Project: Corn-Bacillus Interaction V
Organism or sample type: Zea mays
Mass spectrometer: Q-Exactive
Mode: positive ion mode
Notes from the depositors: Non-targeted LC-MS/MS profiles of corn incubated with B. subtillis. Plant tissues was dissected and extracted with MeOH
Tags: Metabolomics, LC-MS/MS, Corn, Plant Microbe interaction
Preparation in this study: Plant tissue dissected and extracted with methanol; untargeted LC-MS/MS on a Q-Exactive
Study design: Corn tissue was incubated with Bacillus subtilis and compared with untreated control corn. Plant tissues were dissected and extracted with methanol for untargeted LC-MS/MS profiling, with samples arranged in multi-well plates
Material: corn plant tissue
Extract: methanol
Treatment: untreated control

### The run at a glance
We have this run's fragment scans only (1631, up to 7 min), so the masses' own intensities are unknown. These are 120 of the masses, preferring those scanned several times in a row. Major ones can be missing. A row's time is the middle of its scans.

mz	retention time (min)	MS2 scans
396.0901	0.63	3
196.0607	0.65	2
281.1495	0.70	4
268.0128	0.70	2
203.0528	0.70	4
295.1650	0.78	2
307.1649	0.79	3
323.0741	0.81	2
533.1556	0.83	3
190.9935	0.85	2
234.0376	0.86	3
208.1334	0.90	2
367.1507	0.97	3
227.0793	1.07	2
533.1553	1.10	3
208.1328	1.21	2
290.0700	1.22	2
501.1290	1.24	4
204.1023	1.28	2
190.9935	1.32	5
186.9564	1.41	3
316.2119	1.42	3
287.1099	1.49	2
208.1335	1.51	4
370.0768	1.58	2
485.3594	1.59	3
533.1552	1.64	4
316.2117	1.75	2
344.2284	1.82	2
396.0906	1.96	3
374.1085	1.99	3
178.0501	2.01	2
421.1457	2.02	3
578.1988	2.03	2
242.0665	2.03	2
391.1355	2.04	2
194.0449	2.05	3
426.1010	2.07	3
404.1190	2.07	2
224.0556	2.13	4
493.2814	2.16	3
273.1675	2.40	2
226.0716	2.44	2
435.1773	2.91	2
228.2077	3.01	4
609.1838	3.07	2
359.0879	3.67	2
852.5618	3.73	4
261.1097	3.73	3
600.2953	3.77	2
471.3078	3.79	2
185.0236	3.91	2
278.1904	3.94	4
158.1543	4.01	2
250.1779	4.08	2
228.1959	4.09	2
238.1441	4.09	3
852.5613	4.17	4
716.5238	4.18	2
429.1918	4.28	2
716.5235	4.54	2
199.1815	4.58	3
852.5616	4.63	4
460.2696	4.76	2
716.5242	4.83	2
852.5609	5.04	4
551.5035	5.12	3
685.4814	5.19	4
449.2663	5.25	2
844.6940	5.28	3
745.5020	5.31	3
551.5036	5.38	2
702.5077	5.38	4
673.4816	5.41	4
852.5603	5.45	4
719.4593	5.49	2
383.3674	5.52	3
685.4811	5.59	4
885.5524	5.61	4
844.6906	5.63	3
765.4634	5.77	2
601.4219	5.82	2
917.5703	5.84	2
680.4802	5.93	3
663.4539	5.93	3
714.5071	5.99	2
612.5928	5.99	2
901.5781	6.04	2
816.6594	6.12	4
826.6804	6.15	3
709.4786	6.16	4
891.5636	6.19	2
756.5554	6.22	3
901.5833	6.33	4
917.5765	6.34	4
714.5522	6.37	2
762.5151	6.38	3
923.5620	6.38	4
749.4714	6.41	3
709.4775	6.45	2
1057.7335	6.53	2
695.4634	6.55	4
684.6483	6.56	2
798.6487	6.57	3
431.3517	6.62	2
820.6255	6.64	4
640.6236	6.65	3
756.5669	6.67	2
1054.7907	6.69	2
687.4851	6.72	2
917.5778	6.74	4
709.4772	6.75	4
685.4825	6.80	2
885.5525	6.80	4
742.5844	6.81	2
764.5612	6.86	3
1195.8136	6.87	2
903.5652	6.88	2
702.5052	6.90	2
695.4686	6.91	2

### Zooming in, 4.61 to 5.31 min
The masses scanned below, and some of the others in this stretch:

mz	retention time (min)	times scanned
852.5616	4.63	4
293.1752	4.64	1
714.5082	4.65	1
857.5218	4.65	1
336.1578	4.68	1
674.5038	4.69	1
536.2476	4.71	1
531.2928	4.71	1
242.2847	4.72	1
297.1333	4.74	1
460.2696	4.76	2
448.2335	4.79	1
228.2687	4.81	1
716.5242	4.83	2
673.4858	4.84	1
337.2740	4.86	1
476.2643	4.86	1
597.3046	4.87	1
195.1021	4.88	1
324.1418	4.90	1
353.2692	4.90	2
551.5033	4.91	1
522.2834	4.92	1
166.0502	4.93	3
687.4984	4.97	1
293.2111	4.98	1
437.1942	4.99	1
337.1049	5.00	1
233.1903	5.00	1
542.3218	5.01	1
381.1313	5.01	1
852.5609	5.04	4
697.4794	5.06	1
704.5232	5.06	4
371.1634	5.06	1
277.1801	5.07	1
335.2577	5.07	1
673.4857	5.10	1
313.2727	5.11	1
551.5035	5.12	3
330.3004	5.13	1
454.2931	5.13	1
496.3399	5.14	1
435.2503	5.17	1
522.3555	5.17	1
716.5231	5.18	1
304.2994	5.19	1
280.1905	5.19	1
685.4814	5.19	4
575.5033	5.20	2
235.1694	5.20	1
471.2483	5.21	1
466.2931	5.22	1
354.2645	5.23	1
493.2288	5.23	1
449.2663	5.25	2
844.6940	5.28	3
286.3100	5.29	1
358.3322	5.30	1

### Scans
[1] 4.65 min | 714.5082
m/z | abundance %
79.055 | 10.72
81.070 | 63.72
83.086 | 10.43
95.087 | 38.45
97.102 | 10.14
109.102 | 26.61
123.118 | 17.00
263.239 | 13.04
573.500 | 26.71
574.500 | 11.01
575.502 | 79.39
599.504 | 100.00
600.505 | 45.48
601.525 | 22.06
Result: Best ion formula, uncertain: C39H73NO8P+.
Peak assignments: 79.055 C6H7+ | 81.070 C6H9+ | 83.086 C6H11+ | 97.102 C7H13+ | 123.118 C9H15+ | 573.500 C34H70O4P+ | 575.502 C37H67O4+

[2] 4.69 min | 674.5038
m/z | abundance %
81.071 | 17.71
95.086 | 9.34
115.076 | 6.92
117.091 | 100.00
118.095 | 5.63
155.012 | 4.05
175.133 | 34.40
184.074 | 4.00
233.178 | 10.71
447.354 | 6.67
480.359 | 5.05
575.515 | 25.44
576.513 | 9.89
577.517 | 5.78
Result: [M+NH4]+ of C33H68O12; a weak lead is PPG (11), CC(O)COC(C)COC(C)COC(C)COC(C)COC(C)COC(C)COC(C)COC(C)COC(C)COC(C)CO or something close to it.
Chance of each structure for C33H68O12 [M+NH4]+: PPG (11), CC(O)COC(C)COC(C)COC(C)COC(C)COC(C)COC(C)COC(C)COC(C)COC(C)COC(C)CO: 0.44 | something else: 0.56
Peak assignments: 81.071 C6H9+ | 95.086 C7H11+ | 117.091 C6H13O2+ | 175.133 C9H19O3+ | 233.178 C15H23NO+•

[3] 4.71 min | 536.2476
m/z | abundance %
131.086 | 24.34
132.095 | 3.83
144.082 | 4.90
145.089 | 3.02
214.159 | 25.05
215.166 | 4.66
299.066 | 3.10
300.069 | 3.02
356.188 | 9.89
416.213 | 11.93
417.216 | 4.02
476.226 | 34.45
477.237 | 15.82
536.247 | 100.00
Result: Mass differences fit C2H4O2 to 476.226. Fragments with one fitting formula: 144.082 C10H10N+, 131.086 C10H11+.

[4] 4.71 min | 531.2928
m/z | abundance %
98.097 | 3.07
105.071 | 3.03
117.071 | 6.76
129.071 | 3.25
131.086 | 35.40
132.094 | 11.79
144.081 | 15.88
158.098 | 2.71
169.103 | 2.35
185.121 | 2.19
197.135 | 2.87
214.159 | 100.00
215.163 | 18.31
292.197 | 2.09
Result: Fragments with one fitting formula: 144.081 C10H10N+, 131.086 C10H11+.

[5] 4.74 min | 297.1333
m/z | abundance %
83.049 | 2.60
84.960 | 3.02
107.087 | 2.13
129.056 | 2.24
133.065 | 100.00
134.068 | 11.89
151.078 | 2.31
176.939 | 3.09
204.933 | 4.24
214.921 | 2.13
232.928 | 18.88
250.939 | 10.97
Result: Likely formula C15H20O6 ([M+H]+, ion C15H21O6+).
Peak assignments: 133.065 C9H9O+

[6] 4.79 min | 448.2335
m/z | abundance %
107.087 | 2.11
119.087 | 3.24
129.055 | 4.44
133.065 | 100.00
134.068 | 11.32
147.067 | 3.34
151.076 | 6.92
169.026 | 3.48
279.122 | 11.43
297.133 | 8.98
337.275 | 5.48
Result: Likely formula C24H30O7 ([M+NH4]+, ion C24H34NO7+). Likely class: Benzene and substituted derivatives.
Peak assignments: 129.055 C6H9O3+ | 133.065 C9H9O+ | 151.076 C9H11O2+ | 279.122 C15H19O5+ | 297.133 C15H21O6+

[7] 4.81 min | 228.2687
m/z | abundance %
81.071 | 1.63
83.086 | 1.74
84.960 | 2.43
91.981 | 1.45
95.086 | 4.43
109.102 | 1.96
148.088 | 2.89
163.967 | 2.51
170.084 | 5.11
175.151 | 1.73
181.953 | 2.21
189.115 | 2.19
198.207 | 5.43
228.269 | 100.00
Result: Best ion formula, uncertain: C15H34N+. This scan alone may not settle the call.

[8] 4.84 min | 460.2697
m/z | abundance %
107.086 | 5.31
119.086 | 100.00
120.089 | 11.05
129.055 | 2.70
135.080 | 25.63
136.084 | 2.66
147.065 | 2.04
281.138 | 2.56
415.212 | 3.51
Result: Best ion formula, uncertain: C26H38NO6+. This scan alone may not settle the call.
Peak assignments: 107.086 C8H11+ | 119.086 C9H11+ | 135.080 C9H11O+

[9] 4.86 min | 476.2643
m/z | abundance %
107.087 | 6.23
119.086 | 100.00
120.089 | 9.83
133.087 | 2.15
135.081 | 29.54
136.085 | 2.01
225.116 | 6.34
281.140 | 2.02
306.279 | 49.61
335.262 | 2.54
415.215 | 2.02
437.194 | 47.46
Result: Best ion formula, uncertain: C26H38NO7+.
Peak assignments: 107.087 C8H11+ | 119.086 C9H11+ | 135.081 C9H11O+

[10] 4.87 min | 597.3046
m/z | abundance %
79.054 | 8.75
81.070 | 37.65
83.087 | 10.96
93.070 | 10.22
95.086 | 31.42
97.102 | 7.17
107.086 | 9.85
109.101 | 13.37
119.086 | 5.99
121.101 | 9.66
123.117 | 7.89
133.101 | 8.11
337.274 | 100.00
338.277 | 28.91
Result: A weak lead: LPI 18:2, C27H49O12P, [M+H]+.
Peak assignments: 79.054 C6H7+ | 81.070 C6H9+ | 93.070 C7H9+ | 95.086 C7H11+ | 107.086 C8H11+ | 109.101 C8H13+ | 119.086 C9H11+ | 121.101 C9H13+ | 123.117 C9H15+ | 133.101 C10H13+ | 337.274 C21H37O3+

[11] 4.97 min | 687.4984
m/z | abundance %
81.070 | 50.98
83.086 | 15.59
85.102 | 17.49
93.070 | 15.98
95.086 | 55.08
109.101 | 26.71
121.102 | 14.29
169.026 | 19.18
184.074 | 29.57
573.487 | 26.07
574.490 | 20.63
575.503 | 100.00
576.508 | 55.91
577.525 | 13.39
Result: Likely formula C38H71O8P ([M+H]+, ion C38H72O8P+). Likely class: Glycerophospholipids.
Chance of each structure for C38H71O8P [M+H]+: CCCCCC=CCC=CCCCCCCCC(=O)OC(COC(=O)CCCCCCCCCCCCCCC)COP(=O)(O)OC: 0.21 | CCCCCCCC=CCCCCCCCC(=O)OCC(COP(=O)(O)OC)OC(=O)CCCCCCCC=CCCCCCCC: 0.05 | something else: 0.74
Peak assignments: 81.070 C6H9+ | 83.086 C6H11+ | 85.102 C6H13+ | 93.070 C7H9+ | 95.086 C7H11+ | 109.101 C8H13+ | 169.026 C4H10O5P+ | 573.487 C37H65O4+ | 575.503 C37H67O4+

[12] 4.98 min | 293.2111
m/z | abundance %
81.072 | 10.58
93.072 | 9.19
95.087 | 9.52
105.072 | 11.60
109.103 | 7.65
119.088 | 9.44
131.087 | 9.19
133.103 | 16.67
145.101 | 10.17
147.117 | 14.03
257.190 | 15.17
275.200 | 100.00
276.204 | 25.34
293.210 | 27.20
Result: Likely formula C18H28O3 ([M+H]+, ion C18H29O3+). This scan alone may not settle the call.
Chance of each structure for C18H28O3 [M+H]+: 12,13(S)-EOTrE, CCC=CCC1OC1=CC=CCCCCCCCC(=O)O: 0.06 | FA 18:4+1O, CCC=CCC1C(=O)C=CC1CCCCCCCC(=O)O: 0.06 | 8-[5-[(E)-hex-1-enyl]furan-2-yl]octanoic acid, CCCCC=Cc1ccc(CCCCCCCC(=O)O)o1: 0.05 | something else: 0.83
Peak assignments: 145.101 C11H13+ | 147.117 C11H15+ | 257.190 C18H25O+ | 275.200 C18H27O2+ | 293.210 C18H29O3+ (precursor)

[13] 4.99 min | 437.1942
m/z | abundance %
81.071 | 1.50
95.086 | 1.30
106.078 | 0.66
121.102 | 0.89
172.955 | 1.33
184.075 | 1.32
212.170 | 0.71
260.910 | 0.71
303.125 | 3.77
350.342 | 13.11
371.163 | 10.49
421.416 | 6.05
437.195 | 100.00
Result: Best ion formula, uncertain: C24H30NaO6+. This scan alone may not settle the call.

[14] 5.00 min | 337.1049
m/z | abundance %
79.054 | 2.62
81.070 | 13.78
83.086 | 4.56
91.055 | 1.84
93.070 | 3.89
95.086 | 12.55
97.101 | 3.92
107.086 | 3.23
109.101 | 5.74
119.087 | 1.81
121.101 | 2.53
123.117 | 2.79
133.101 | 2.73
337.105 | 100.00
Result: Likely formula C18H18O5 ([M+Na]+, ion C18H18NaO5+).
Peak assignments: 79.054 C6H7+ | 81.070 C6H9+ | 83.086 C6H11+ | 93.070 C7H9+ | 95.086 C7H11+ | 97.101 C7H13+ | 107.086 C8H11+ | 109.101 C8H13+ | 121.101 C9H13+ | 133.101 C10H13+ | 337.105 C18H18NaO5+ (precursor)

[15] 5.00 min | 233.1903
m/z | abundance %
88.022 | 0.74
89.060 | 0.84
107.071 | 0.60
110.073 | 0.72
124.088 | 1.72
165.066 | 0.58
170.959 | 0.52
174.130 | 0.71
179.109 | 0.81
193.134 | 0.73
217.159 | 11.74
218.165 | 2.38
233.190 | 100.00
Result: Best ion formula, uncertain: C16H25O+.
Chance of each structure for C16H24O [M+H]+: 1-(3,5-ditert-butylphenyl)ethanone, CC(=O)c1cc(C(C)(C)C)cc(C(C)(C)C)c1: 0.17 | something else: 0.83
Peak assignments: 217.159 C15H21O+ | 233.190 C16H25O+ (precursor)

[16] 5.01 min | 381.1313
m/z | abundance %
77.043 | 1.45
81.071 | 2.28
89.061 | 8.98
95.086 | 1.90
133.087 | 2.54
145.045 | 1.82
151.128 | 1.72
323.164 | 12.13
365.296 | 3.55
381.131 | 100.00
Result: Best ion formula, uncertain: C20H22NaO6+.

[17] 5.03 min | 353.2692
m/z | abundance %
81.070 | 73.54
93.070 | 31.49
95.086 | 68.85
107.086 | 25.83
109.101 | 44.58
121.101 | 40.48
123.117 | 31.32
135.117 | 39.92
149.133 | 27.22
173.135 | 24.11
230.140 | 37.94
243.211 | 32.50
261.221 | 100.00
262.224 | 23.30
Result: A weak lead: MG 18:3, C21H36O4, [M+H]+.
Peak assignments: 81.070 C6H9+ | 93.070 C7H9+ | 95.086 C7H11+ | 107.086 C8H11+ | 109.101 C8H13+ | 121.101 C9H13+ | 123.117 C9H15+ | 135.117 C10H15+ | 149.133 C11H17+ | 243.211 C18H27+ | 261.221 C18H29O+

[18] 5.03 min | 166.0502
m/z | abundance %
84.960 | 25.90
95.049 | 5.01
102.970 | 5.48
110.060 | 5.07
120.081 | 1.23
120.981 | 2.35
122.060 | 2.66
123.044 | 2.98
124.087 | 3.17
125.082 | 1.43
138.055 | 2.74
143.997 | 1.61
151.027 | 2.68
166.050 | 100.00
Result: Likely calcium adduct ion: CaC2H12N3O3+.

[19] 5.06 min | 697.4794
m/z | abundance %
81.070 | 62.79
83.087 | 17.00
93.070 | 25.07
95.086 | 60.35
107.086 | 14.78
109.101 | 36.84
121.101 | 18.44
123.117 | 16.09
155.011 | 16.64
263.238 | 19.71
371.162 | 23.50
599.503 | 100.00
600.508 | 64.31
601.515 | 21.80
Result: A weak lead: PA 36:4, C39H69O8P, [M+H]+.
Peak assignments: 81.070 C6H9+ | 83.087 C6H11+ | 93.070 C7H9+ | 95.086 C7H11+ | 107.086 C8H11+ | 109.101 C8H13+ | 121.101 C9H13+ | 123.117 C9H15+ | 155.011 C3H8O5P+ | 263.238 C18H31O+ | 371.162 C18H28O6P+ | 599.503 C39H67O4+

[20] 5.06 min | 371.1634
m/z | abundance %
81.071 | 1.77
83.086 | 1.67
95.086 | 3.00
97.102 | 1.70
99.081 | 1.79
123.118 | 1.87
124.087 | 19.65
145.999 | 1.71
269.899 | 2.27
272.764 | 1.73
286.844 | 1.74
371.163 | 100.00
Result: Ranked ion formulas (unconfirmed): C20H24ClN4O+ 0.72. If right, neutral C20H23ClN4O, [M+H]+. Assuming C20H24ClN4O+: fragment formulas: 124.087 C6H10N3+, 123.118 C9H15+, 99.081 C6H11O+, 97.102 C7H13+, 95.086 C7H11+, 83.086 C6H11+, 81.071 C6H9+.

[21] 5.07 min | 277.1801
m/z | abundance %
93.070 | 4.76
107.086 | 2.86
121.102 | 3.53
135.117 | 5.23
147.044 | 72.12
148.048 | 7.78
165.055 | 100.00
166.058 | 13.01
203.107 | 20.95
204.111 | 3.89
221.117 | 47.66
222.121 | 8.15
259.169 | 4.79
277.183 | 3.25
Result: [M+H]+ of C17H24O3; best candidate, uncertain: 3,5-Di-tert-butyl-4-hydroxycinnamic acid, (E)-, CC(C)(C)c1cc(C=CC(=O)O)cc(C(C)(C)C)c1O. Likely class: Cinnamic acids and derivatives.
Chance of each structure for C17H24O3 [M+H]+: 3,5-Di-tert-butyl-4-hydroxycinnamic acid, (E)-, CC(C)(C)c1cc(C=CC(=O)O)cc(C(C)(C)C)c1O: 0.69 | 6,8-ditert-butyl-2-hydroxy-2,3-dihydrochromen-4-one, CC(C)(C)c1cc2c(c(C(C)(C)C)c1)OC(O)CC2=O: 0.04 | something else: 0.27
Peak assignments: 93.070 C7H9+ | 135.117 C10H15+ | 147.044 C9H7O2+ | 165.055 C9H9O3+ | 203.107 C13H15O2+ | 221.117 C13H17O3+ | 259.169 C17H23O2+ | 277.183 C17H25O3+ (precursor)

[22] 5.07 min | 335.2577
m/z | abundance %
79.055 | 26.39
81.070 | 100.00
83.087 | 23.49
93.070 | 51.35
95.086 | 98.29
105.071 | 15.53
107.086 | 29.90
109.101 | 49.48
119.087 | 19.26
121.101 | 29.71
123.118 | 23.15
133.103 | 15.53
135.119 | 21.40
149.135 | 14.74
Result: Ranked ion formulas (unconfirmed): C21H35O3+ 0.71. Assuming C21H35O3+: fragment formulas: 121.101 C9H13+, 109.101 C8H13+, 107.086 C8H11+, 95.086 C7H11+, 93.070 C7H9+, 83.087 C6H11+, 81.070 C6H9+, 79.055 C6H7+.

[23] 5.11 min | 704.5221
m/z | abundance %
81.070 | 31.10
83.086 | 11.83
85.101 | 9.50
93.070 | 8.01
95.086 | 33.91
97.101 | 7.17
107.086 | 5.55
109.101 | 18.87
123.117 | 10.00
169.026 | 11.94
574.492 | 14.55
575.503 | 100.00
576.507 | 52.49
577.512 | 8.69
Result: Likely formula C38H71O8P ([M+NH4]+, ion C38H75NO8P+). Likely class: Glycerophospholipids.
Peak assignments: 81.070 C6H9+ | 83.086 C6H11+ | 85.101 C6H13+ | 93.070 C7H9+ | 95.086 C7H11+ | 97.101 C7H13+ | 107.086 C8H11+ | 109.101 C8H13+ | 123.117 C9H15+ | 169.026 C4H10O5P+ | 575.503 C37H67O4+

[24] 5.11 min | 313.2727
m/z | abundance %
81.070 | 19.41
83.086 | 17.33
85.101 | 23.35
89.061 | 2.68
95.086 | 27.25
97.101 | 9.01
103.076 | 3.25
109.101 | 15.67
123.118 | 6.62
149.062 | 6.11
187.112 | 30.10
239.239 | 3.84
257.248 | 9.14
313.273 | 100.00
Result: Composition C19H37O3+; not identified further. Possibly formed in the source.
Peak assignments: 81.070 C6H9+ | 83.086 C6H11+ | 85.101 C6H13+ | 95.086 C7H11+ | 97.101 C7H13+ | 103.076 C5H11O2+ | 109.101 C8H13+ | 257.248 C16H33O2+ | 313.273 C19H37O3+ (precursor)

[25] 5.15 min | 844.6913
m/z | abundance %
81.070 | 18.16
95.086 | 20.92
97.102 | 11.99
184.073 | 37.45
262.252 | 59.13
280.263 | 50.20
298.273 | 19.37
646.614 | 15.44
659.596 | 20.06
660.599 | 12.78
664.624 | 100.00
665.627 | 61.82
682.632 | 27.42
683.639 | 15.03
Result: Fragments with one fitting formula: 97.102 C7H13+, 95.086 C7H11+, 81.070 C6H9+.

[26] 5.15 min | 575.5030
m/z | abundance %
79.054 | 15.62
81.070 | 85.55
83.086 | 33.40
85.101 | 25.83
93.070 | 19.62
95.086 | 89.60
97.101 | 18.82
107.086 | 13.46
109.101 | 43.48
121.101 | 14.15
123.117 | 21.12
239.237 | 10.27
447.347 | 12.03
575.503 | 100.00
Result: Best ion formula, uncertain: C37H67O4+.
Peak assignments: 79.054 C6H7+ | 81.070 C6H9+ | 83.086 C6H11+ | 85.101 C6H13+ | 93.070 C7H9+ | 95.086 C7H11+ | 97.101 C7H13+ | 107.086 C8H11+ | 109.101 C8H13+ | 121.101 C9H13+ | 123.117 C9H15+ | 239.237 C16H31O+ | 447.347 C28H47O4+ | 575.503 C37H67O4+ (precursor)

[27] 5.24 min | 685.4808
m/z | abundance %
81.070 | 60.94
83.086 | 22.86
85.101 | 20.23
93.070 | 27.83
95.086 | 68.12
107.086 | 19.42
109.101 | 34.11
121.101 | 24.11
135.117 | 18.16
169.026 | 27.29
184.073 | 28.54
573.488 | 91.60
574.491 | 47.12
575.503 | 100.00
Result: [M+H]+ of C38H69O8P; a weak lead is CCC=CCC=CCC=CCCCCCCCC(=O)OC(COC(=O)CCCCCCCCCCCCCCC)COP(=O)(O)OC or something close to it.
Peak assignments: 81.070 C6H9+ | 83.086 C6H11+ | 85.101 C6H13+ | 93.070 C7H9+ | 95.086 C7H11+ | 107.086 C8H11+ | 109.101 C8H13+ | 121.101 C9H13+ | 135.117 C10H15+ | 169.026 C4H10O5P+ | 573.488 C37H65O4+ | 575.503 C37H67O4+

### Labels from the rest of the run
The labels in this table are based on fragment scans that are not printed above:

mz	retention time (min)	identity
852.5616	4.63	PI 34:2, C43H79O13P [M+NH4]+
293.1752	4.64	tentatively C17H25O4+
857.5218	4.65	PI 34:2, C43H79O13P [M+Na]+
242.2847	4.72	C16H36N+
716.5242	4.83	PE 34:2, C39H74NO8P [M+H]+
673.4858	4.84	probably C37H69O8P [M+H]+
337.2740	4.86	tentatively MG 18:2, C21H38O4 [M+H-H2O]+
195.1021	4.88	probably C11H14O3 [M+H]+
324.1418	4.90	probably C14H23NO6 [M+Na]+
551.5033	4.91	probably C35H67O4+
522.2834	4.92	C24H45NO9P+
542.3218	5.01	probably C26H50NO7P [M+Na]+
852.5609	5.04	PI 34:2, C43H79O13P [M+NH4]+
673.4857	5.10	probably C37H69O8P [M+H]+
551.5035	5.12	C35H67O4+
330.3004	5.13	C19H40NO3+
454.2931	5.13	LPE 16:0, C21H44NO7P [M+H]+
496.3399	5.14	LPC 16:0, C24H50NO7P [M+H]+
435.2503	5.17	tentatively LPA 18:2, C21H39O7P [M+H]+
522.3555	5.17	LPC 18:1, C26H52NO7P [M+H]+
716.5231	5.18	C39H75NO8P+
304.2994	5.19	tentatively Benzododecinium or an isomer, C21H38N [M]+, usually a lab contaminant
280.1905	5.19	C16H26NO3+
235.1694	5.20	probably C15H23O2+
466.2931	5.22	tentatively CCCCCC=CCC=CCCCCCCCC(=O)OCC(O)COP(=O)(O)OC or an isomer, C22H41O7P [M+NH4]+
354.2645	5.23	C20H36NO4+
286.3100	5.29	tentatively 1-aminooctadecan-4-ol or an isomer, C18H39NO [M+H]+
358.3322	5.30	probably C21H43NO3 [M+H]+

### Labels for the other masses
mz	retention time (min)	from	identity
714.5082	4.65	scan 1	tentatively C39H73NO8P+
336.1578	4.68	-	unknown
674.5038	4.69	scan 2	tentatively PPG (11) or an isomer, C33H68O12 [M+NH4]+, usually a lab contaminant
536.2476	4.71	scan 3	unknown
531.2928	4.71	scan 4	unknown
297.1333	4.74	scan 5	probably C15H20O6 [M+H]+
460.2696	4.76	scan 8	tentatively C26H38NO6+
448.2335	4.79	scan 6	probably C24H30O7 [M+NH4]+
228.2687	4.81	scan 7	tentatively C15H34N+
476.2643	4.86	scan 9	tentatively C26H38NO7+
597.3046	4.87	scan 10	tentatively LPI 18:2, C27H49O12P [M+H]+
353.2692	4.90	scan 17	tentatively MG 18:3, C21H36O4 [M+H]+
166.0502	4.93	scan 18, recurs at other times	probably a calcium adduct ion (perhaps background, or a peak's tail)
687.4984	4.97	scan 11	probably C38H71O8P [M+H]+
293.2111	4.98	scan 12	probably C18H28O3 [M+H]+
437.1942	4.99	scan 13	tentatively C24H30NaO6+
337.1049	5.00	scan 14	probably C18H18O5 [M+Na]+
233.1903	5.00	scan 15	tentatively C16H25O+
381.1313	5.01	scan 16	tentatively C20H22NaO6+
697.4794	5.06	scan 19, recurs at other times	tentatively PA 36:4, C39H69O8P [M+H]+ (perhaps background, or a peak's tail)
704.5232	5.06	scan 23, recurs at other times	probably C38H71O8P [M+NH4]+ (perhaps background, or a peak's tail)
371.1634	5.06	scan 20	unknown
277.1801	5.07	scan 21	tentatively 3,5-Di-tert-butyl-4-hydroxycinnamic acid, (E)-, C17H24O3 [M+H]+, usually a lab contaminant
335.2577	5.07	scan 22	unknown
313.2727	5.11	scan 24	C19H37O3+
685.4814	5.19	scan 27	tentatively CCC=CCC=CCC=CCCCCCCCC(=O)OC(COC(=O)CCCCCCCCCCCCCCC)COP(=O)(O)OC or an isomer, C38H69O8P [M+H]+
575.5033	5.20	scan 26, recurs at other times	tentatively C37H67O4+ (perhaps background, or a peak's tail)
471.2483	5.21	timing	probably [M+Na]+ of the molecule that gives 466.2931 (tentatively CCCCCC=CCC=CCCCCCCCC(=O)OCC(O)COP(=O)(O)OC or an isomer)
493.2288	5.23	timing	probably [M+2Na-H]+ of the molecule that gives 466.2931 (tentatively CCCCCC=CCC=CCCCCCCCC(=O)OCC(O)COP(=O)(O)OC or an isomer)
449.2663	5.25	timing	probably [M+H]+ of the molecule that gives 466.2931 (tentatively CCCCCC=CCC=CCCCCCCCC(=O)OCC(O)COP(=O)(O)OC or an isomer)
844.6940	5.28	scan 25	unknown

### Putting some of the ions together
- At 5.22 min, 4 masses probably come from one molecule, tentatively CCCCCC=CCC=CCCCCCCCC(=O)OCC(O)COP(=O)(O)OC or an isomer (C22H41O7P): 466.2931 [M+NH4]+, 449.2663 [M+H]+, 471.2483 [M+Na]+ and 493.2288 [M+2Na-H]+.